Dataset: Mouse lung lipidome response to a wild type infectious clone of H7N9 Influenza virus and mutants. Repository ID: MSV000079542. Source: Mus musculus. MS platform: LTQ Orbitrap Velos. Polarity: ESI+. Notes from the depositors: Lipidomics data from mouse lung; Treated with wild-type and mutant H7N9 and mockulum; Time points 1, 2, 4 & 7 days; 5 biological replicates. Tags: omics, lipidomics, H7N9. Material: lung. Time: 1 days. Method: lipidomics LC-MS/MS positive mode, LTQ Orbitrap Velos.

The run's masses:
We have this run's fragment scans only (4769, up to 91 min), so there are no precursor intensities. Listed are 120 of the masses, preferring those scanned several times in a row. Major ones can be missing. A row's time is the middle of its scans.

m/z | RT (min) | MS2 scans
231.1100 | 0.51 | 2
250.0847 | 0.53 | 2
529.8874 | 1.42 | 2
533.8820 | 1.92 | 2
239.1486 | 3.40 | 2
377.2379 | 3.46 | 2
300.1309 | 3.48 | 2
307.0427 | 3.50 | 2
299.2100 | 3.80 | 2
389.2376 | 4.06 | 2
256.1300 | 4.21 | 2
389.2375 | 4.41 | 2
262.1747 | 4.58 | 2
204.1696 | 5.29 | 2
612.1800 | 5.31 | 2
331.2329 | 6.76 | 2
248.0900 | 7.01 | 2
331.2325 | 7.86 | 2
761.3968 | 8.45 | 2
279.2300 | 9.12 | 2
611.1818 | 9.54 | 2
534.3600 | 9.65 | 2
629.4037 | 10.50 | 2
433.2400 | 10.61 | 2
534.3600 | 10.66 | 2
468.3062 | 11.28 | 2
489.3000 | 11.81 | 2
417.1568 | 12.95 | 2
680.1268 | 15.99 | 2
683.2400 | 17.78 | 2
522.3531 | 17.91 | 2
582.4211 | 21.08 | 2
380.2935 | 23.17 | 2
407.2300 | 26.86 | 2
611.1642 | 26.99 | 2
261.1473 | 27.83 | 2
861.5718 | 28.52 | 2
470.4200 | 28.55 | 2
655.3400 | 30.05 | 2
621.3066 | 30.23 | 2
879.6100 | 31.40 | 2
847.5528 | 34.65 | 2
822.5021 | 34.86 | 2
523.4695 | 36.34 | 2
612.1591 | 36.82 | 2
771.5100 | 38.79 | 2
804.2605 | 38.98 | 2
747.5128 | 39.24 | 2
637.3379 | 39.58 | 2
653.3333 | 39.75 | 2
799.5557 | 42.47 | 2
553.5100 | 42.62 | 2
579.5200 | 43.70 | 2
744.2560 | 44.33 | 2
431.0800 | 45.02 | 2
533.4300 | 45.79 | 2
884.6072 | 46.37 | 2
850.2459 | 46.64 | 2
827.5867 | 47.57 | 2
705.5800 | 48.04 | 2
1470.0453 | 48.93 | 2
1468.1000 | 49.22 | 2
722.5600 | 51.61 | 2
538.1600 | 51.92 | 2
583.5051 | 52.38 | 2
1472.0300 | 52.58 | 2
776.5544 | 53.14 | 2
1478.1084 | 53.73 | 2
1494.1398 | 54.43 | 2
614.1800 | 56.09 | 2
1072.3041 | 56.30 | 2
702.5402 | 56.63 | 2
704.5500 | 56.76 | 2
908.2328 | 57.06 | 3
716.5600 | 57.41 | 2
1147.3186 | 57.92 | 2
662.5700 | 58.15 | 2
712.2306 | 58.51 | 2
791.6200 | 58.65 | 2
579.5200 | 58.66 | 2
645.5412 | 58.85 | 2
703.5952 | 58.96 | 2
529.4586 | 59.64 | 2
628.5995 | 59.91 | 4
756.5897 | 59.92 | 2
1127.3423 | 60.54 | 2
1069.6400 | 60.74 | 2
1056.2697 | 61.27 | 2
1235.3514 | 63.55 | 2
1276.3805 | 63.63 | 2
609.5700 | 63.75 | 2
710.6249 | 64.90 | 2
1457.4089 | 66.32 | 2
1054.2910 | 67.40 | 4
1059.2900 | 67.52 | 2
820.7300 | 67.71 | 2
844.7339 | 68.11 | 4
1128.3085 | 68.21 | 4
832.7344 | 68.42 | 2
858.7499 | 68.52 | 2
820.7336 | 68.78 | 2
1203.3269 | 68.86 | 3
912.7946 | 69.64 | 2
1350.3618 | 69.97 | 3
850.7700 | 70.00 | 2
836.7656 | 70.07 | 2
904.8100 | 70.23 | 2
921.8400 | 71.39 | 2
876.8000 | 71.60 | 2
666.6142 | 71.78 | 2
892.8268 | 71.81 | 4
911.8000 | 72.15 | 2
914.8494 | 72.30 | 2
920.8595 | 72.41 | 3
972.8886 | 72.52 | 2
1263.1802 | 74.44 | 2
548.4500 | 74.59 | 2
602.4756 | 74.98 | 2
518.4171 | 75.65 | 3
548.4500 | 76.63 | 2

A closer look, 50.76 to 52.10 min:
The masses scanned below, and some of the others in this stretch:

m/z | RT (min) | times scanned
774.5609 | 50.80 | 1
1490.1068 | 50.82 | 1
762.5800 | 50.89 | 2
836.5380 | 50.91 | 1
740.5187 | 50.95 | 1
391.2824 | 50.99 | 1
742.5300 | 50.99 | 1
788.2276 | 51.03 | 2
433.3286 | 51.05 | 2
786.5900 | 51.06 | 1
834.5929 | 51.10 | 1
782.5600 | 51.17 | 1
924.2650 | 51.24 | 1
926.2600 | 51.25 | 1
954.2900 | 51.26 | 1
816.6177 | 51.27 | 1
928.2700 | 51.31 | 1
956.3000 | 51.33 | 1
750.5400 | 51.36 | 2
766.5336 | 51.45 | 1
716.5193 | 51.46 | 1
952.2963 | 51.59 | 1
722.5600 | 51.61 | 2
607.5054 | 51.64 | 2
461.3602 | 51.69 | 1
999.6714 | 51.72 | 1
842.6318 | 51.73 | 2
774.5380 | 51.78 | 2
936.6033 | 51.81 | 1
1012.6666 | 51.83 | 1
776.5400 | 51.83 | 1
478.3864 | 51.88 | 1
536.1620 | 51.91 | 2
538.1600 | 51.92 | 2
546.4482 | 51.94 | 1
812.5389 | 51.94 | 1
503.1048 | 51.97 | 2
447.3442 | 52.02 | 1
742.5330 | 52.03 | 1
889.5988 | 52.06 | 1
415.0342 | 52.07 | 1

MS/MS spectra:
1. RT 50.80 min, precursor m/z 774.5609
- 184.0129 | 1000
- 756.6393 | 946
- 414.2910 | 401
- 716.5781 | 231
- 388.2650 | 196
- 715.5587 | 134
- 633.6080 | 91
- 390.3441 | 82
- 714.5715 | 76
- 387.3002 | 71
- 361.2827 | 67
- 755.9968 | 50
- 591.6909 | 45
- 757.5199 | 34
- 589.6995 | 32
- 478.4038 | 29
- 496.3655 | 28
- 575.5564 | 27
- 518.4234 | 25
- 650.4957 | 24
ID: Tentatively the lipid PS 36:0 (C42H82NO10P, [M+H-H2O]+). (p = 0.66).
Annotated peaks: m/z 387.3002 C22H44O3P+; m/z 715.5587 C41H80O7P+ (loss of CHNO2)

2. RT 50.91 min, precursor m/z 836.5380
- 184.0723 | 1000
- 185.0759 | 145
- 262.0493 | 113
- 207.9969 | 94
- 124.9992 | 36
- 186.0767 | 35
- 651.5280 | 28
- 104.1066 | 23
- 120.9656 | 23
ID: Ion C46H79NO10P+, likely [M+H]+ of C46H78NO10P; structure open. (p = 0.87).
Annotated peaks: m/z 184.0723 C5H15NO4P+

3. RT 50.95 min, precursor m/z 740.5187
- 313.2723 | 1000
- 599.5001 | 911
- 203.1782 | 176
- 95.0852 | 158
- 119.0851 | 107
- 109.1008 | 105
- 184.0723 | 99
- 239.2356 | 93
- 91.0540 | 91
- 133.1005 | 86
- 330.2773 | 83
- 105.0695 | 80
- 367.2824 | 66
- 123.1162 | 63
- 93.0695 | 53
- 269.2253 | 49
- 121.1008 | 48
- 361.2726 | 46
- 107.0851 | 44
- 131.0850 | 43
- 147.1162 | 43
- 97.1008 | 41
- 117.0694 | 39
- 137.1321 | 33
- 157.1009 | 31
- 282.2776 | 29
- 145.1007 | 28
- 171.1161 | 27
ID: The ion is C41H75NO8P+. (p = 1.00).
Annotated peaks: m/z 91.0540 C7H7+; m/z 93.0695 C7H9+; m/z 95.0852 C7H11+; m/z 97.1008 C7H13+; m/z 105.0695 C8H9+; m/z 107.0851 C8H11+; m/z 109.1008 C8H13+; m/z 119.0851 C9H11+; m/z 121.1008 C9H13+; m/z 123.1162 C9H15+; m/z 131.0850 C10H11+; m/z 133.1005 C10H13+; m/z 147.1162 C11H15+; m/z 184.0723 C5H15NO4P+; m/z 203.1782 C15H23+; m/z 239.2356 C16H31O+; m/z 269.2253 C20H29+; m/z 313.2723 C19H37O3+; m/z 330.2773 C22H36NO+; m/z 361.2726 C23H37O3+; m/z 367.2824 C22H39O4+; m/z 599.5001 C39H67O4+ (loss of C2H8NO4P)

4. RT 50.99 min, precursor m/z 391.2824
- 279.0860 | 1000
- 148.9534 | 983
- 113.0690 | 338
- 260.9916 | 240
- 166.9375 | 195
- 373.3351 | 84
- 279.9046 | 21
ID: Best ion formula, uncertain: C24H39O4+. A better scan would help confirm this. Much of the strong signal is not assigned to this ion.

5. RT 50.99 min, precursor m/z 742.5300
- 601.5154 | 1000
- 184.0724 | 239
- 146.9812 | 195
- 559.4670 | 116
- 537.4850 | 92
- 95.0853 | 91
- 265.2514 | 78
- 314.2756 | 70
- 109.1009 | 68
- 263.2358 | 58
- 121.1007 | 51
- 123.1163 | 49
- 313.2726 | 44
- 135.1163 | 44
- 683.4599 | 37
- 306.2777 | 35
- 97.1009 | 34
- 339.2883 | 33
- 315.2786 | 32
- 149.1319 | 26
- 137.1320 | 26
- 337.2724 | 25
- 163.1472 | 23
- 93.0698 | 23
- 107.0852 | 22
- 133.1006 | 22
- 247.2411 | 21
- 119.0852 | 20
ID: The ion is C41H77NO8P+. (p = 1.00). Likely class: Glycerophospholipids.
Annotated peaks: m/z 95.0853 C7H11+; m/z 109.1009 C8H13+; m/z 121.1007 C9H13+; m/z 123.1163 C9H15+; m/z 135.1163 C10H15+; m/z 184.0724 C5H15NO4P+; m/z 263.2358 C18H31O+; m/z 265.2514 C18H33O+; m/z 313.2726 C19H37O3+; m/z 537.4850 C34H65O4+; m/z 601.5154 C39H69O4+ (loss of C2H8NO4P)

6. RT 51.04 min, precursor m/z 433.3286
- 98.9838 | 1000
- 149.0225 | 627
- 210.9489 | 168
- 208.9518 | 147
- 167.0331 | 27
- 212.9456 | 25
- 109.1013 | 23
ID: Best ion formula, uncertain: C27H45O4+. Much of the strong signal is not assigned to this ion.

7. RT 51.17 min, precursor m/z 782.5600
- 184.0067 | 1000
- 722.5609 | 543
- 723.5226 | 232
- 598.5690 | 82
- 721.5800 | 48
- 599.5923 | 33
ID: Best ion formula, uncertain: C44H81NO8P+. (p = 0.84). Likely class: Glycerophospholipids.
Annotated peaks: m/z 722.5609 C43H79O6P+•

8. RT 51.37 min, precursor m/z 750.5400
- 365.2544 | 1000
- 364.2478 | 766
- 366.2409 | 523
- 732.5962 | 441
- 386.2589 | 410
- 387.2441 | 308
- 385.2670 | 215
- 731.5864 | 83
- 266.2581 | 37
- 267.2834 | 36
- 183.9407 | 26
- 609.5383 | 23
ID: Best ion formula, uncertain: C43H77NO7P+. (p = 0.73).
Annotated peaks: m/z 364.2478 C21H34NO4+; m/z 365.2544 C21H35NO4+•

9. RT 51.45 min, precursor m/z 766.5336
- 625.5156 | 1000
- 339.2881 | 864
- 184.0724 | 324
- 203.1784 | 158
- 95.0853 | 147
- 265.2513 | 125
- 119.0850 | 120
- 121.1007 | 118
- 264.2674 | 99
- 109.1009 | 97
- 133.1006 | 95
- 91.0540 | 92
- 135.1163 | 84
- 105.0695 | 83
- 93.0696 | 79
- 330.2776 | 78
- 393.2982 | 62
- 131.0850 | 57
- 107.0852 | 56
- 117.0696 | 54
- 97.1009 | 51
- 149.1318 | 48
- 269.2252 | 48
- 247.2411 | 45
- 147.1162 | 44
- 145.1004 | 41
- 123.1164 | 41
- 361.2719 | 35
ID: The ion is C43H77NO8P+. (p = 1.00).
Annotated peaks: m/z 91.0540 C7H7+; m/z 93.0696 C7H9+; m/z 95.0853 C7H11+; m/z 97.1009 C7H13+; m/z 105.0695 C8H9+; m/z 107.0852 C8H11+; m/z 109.1009 C8H13+; m/z 117.0696 C9H9+; m/z 119.0850 C9H11+; m/z 121.1007 C9H13+; m/z 123.1164 C9H15+; m/z 131.0850 C10H11+; m/z 133.1006 C10H13+; m/z 135.1163 C10H15+; m/z 145.1004 C11H13+; m/z 147.1162 C11H15+; m/z 149.1318 C11H17+; m/z 184.0724 C5H15NO4P+; m/z 203.1784 C15H23+; m/z 247.2411 C18H31+; m/z 264.2674 C18H34N+; m/z 265.2513 C18H33O+; m/z 269.2252 C20H29+; m/z 330.2776 C22H36NO+; m/z 339.2881 C21H39O3+; m/z 393.2982 C24H41O4+; m/z 625.5156 C41H69O4+ (loss of C2H8NO4P)

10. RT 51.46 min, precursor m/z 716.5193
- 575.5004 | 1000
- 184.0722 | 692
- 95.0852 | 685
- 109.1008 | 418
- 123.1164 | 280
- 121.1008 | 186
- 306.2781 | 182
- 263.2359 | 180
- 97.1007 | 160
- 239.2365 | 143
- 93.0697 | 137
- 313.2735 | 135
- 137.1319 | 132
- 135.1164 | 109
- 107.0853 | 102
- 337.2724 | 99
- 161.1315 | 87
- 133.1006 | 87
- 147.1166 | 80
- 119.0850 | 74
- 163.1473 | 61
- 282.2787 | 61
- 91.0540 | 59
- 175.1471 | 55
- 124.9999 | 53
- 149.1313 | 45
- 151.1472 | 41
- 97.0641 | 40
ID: The ion is C39H75NO8P+. (p = 1.00).
Annotated peaks: m/z 91.0540 C7H7+; m/z 93.0697 C7H9+; m/z 95.0852 C7H11+; m/z 97.0641 C6H9O+; m/z 97.1007 C7H13+; m/z 107.0853 C8H11+; m/z 109.1008 C8H13+; m/z 119.0850 C9H11+; m/z 121.1008 C9H13+; m/z 123.1164 C9H15+; m/z 124.9999 C2H6O4P+; m/z 133.1006 C10H13+; m/z 135.1164 C10H15+; m/z 137.1319 C10H17+; m/z 147.1166 C11H15+; m/z 149.1313 C11H17+; m/z 151.1472 C11H19+; m/z 161.1315 C12H17+; m/z 163.1473 C12H19+; m/z 175.1471 C13H19+; m/z 184.0722 C5H15NO4P+; m/z 239.2365 C16H31O+; m/z 263.2359 C18H31O+; m/z 282.2787 C18H36NO+; m/z 306.2781 C20H36NO+; m/z 313.2735 C19H37O3+; m/z 337.2724 C21H37O3+; m/z 575.5004 C37H67O4+ (loss of C2H8NO4P)

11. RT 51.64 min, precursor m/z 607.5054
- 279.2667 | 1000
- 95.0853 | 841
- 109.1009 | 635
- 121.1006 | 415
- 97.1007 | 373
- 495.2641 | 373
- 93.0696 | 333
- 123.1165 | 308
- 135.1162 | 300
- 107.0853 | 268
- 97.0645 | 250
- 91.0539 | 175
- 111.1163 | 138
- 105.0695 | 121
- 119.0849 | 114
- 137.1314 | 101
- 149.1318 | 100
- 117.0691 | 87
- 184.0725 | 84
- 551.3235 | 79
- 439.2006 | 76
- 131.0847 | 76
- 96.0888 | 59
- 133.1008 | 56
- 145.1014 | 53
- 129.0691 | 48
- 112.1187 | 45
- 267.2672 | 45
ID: Best ion formula, uncertain: C41H67O3+.
Annotated peaks: m/z 91.0539 C7H7+; m/z 93.0696 C7H9+; m/z 95.0853 C7H11+; m/z 97.0645 C6H9O+; m/z 97.1007 C7H13+; m/z 105.0695 C8H9+; m/z 107.0853 C8H11+; m/z 109.1009 C8H13+; m/z 111.1163 C8H15+; m/z 117.0691 C9H9+; m/z 119.0849 C9H11+; m/z 121.1006 C9H13+; m/z 123.1165 C9H15+; m/z 129.0691 C10H9+; m/z 131.0847 C10H11+; m/z 133.1008 C10H13+; m/z 135.1162 C10H15+; m/z 137.1314 C10H17+; m/z 145.1014 C11H13+; m/z 149.1318 C11H17+; m/z 267.2672 C18H35O+; m/z 279.2667 C19H35O+

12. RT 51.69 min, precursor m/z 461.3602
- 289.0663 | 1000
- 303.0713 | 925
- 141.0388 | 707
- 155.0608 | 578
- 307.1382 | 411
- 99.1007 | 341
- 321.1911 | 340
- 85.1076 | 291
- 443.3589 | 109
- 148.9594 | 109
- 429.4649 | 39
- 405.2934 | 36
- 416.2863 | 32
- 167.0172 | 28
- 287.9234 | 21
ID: Best ion formula, uncertain: C29H49O4+. A better scan would help confirm this. Much of the strong signal is not assigned to this ion.

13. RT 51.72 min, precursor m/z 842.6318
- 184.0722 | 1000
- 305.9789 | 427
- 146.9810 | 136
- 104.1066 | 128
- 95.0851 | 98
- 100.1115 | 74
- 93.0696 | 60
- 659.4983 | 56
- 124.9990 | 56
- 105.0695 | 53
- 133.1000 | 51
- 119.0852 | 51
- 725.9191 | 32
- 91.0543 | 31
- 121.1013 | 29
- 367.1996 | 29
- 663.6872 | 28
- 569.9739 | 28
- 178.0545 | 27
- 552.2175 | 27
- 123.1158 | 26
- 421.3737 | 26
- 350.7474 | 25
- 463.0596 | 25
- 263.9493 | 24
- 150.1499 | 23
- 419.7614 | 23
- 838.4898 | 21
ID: By mass alone: 133.1000 C10H13+, 119.0852 C9H11+, 105.0695 C8H9+, 104.1066 C5H14NO+, 100.1115 C6H14N+, 95.0851 C7H11+, 93.0696 C7H9+. Formula: undetermined. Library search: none.

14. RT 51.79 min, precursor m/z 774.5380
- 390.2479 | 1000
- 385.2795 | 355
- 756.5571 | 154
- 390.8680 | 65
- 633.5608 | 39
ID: Best ion formula, uncertain: C45H77NO7P+.

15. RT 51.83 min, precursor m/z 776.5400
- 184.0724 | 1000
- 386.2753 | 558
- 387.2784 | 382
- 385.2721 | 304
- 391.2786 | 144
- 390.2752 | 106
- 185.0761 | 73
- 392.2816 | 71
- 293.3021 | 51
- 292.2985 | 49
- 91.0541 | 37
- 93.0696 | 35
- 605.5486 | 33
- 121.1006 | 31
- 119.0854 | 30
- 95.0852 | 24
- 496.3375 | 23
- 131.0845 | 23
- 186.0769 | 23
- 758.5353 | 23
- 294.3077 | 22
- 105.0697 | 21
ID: Best ion formula, uncertain: C41H79NO10P+. The call may need more than this one scan. (p = 0.67).
Annotated peaks: m/z 184.0724 C5H15NO4P+; m/z 292.2985 C20H38N+; m/z 385.2721 C25H37O3+; m/z 390.2752 C20H41NO4P+
Candidates for C41H78NO10P [M+H]+, with the chance of each: CCCCCCCCCC=CCCCCCCCC(=O)NC(COP(=O)(O)OCC(O)COC(=O)CCCCCCCCCCCCCCC)C(=O)O: 0.34; not listed: 0.66

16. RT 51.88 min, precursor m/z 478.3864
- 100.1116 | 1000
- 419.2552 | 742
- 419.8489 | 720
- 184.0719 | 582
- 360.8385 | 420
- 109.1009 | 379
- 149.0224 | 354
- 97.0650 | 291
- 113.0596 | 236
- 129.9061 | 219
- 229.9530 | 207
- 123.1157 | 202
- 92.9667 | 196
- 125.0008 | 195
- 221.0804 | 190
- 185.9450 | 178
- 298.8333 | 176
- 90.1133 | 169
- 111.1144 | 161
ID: By mass alone: 123.1157 C9H15+, 113.0596 C6H9O2+, 109.1009 C8H13+, 100.1116 C6H14N+, 97.0650 C6H9O+. Formula: undetermined. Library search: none.

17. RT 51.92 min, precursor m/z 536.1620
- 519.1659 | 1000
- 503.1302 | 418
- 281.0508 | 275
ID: Likely siloxane background ion. A better scan would help confirm this. (p = 0.93)

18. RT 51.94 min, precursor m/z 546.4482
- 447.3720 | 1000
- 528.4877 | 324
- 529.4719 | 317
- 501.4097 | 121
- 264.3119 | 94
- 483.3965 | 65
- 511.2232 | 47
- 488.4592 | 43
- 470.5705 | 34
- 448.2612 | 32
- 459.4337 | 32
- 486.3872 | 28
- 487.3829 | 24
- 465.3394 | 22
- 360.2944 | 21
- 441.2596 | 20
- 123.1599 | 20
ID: The ion is C34H60NO4+. A better scan would help confirm this.

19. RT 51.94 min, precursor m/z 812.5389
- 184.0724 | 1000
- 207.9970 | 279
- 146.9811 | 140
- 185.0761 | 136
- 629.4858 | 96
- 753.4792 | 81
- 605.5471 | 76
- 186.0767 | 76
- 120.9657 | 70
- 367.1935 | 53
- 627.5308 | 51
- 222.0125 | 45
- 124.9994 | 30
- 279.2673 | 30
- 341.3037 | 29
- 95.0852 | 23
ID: Lipid PS 38:4 (C44H78NO10P, [M+H]+); chains and positions are not fixed. (p = 0.94).
Annotated peaks: m/z 184.0724 C5H15NO4P+; m/z 605.5471 C39H73O4+; m/z 627.5308 C41H71O4+ (loss of C3H8NO6P); m/z 629.4858 C36H70O6P+ (loss of C8H9NO4)

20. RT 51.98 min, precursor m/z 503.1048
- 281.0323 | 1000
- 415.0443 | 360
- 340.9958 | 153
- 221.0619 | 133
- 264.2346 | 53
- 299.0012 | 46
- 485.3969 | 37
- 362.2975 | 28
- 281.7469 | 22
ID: Likely siloxane background ion. A better scan would help confirm this. (p = 0.93)

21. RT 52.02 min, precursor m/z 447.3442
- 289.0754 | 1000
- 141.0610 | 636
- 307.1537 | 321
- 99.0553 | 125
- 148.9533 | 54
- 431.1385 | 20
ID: Best ion formula, uncertain: C28H47O4+. A better scan would help confirm this. Much of the strong signal is not assigned to this ion.

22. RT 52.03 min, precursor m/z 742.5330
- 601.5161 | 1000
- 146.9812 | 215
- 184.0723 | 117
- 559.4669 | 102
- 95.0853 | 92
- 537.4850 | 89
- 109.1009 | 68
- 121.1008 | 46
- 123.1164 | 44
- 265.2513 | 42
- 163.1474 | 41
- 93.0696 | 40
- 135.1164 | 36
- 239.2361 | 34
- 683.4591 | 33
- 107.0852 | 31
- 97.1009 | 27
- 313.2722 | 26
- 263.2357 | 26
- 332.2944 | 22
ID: The ion is C41H77NO8P+. (p = 1.00).
Annotated peaks: m/z 93.0696 C7H9+; m/z 95.0853 C7H11+; m/z 109.1009 C8H13+; m/z 121.1008 C9H13+; m/z 123.1164 C9H15+; m/z 163.1474 C12H19+; m/z 184.0723 C5H15NO4P+; m/z 265.2513 C18H33O+; m/z 537.4850 C34H65O4+; m/z 601.5161 C39H69O4+ (loss of C2H8NO4P)

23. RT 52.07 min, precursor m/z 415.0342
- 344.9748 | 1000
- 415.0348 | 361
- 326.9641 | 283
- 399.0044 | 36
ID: Likely inorganic or metal-containing ion. (p = 0.80)

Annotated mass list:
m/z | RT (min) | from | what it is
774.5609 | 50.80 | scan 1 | tentatively PS 36:0, C42H82NO10P [M+H-H2O]+
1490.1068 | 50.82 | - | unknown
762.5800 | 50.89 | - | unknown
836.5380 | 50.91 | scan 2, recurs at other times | probably C46H78NO10P [M+H]+ (perhaps background, or a peak's tail)
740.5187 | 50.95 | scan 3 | C41H75NO8P+
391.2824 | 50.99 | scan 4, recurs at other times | tentatively C24H39O4+ (the spectrum may be mixed) (perhaps background, or a peak's tail)
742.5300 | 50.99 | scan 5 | C41H77NO8P+
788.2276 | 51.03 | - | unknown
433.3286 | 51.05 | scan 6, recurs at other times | tentatively C27H45O4+ (the spectrum may be mixed) (perhaps background, or a peak's tail)
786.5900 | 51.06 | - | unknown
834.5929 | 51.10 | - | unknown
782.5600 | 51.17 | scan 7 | tentatively C44H81NO8P+
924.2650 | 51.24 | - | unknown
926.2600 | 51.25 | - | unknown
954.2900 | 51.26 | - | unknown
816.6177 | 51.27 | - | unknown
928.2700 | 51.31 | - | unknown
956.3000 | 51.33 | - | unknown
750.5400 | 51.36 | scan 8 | tentatively C43H77NO7P+
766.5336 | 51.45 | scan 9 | C43H77NO8P+
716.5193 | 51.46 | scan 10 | C39H75NO8P+
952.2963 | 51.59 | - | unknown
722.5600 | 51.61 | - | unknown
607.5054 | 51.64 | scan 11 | tentatively C41H67O3+
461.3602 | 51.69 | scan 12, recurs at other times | tentatively C29H49O4+ (the spectrum may be mixed) (perhaps background, or a peak's tail)
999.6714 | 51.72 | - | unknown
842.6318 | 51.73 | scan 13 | unknown
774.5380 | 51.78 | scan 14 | tentatively C45H77NO7P+
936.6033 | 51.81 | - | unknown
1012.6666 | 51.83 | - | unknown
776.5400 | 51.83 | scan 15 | tentatively C41H79NO10P+
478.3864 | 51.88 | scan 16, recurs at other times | unknown (perhaps background, or a peak's tail)
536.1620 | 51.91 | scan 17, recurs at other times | probably a siloxane background ion (perhaps background, or a peak's tail)
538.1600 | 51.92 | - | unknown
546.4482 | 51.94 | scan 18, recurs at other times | probably C34H60NO4+ (perhaps background, or a peak's tail)
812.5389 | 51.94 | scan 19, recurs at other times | PS 38:4, C44H78NO10P [M+H]+ (perhaps background, or a peak's tail)
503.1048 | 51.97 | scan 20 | probably a siloxane background ion
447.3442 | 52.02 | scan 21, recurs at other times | tentatively C28H47O4+ (the spectrum may be mixed) (perhaps background, or a peak's tail)
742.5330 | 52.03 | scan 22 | C41H77NO8P+
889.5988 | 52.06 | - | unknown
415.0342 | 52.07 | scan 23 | probably an inorganic or metal-containing ion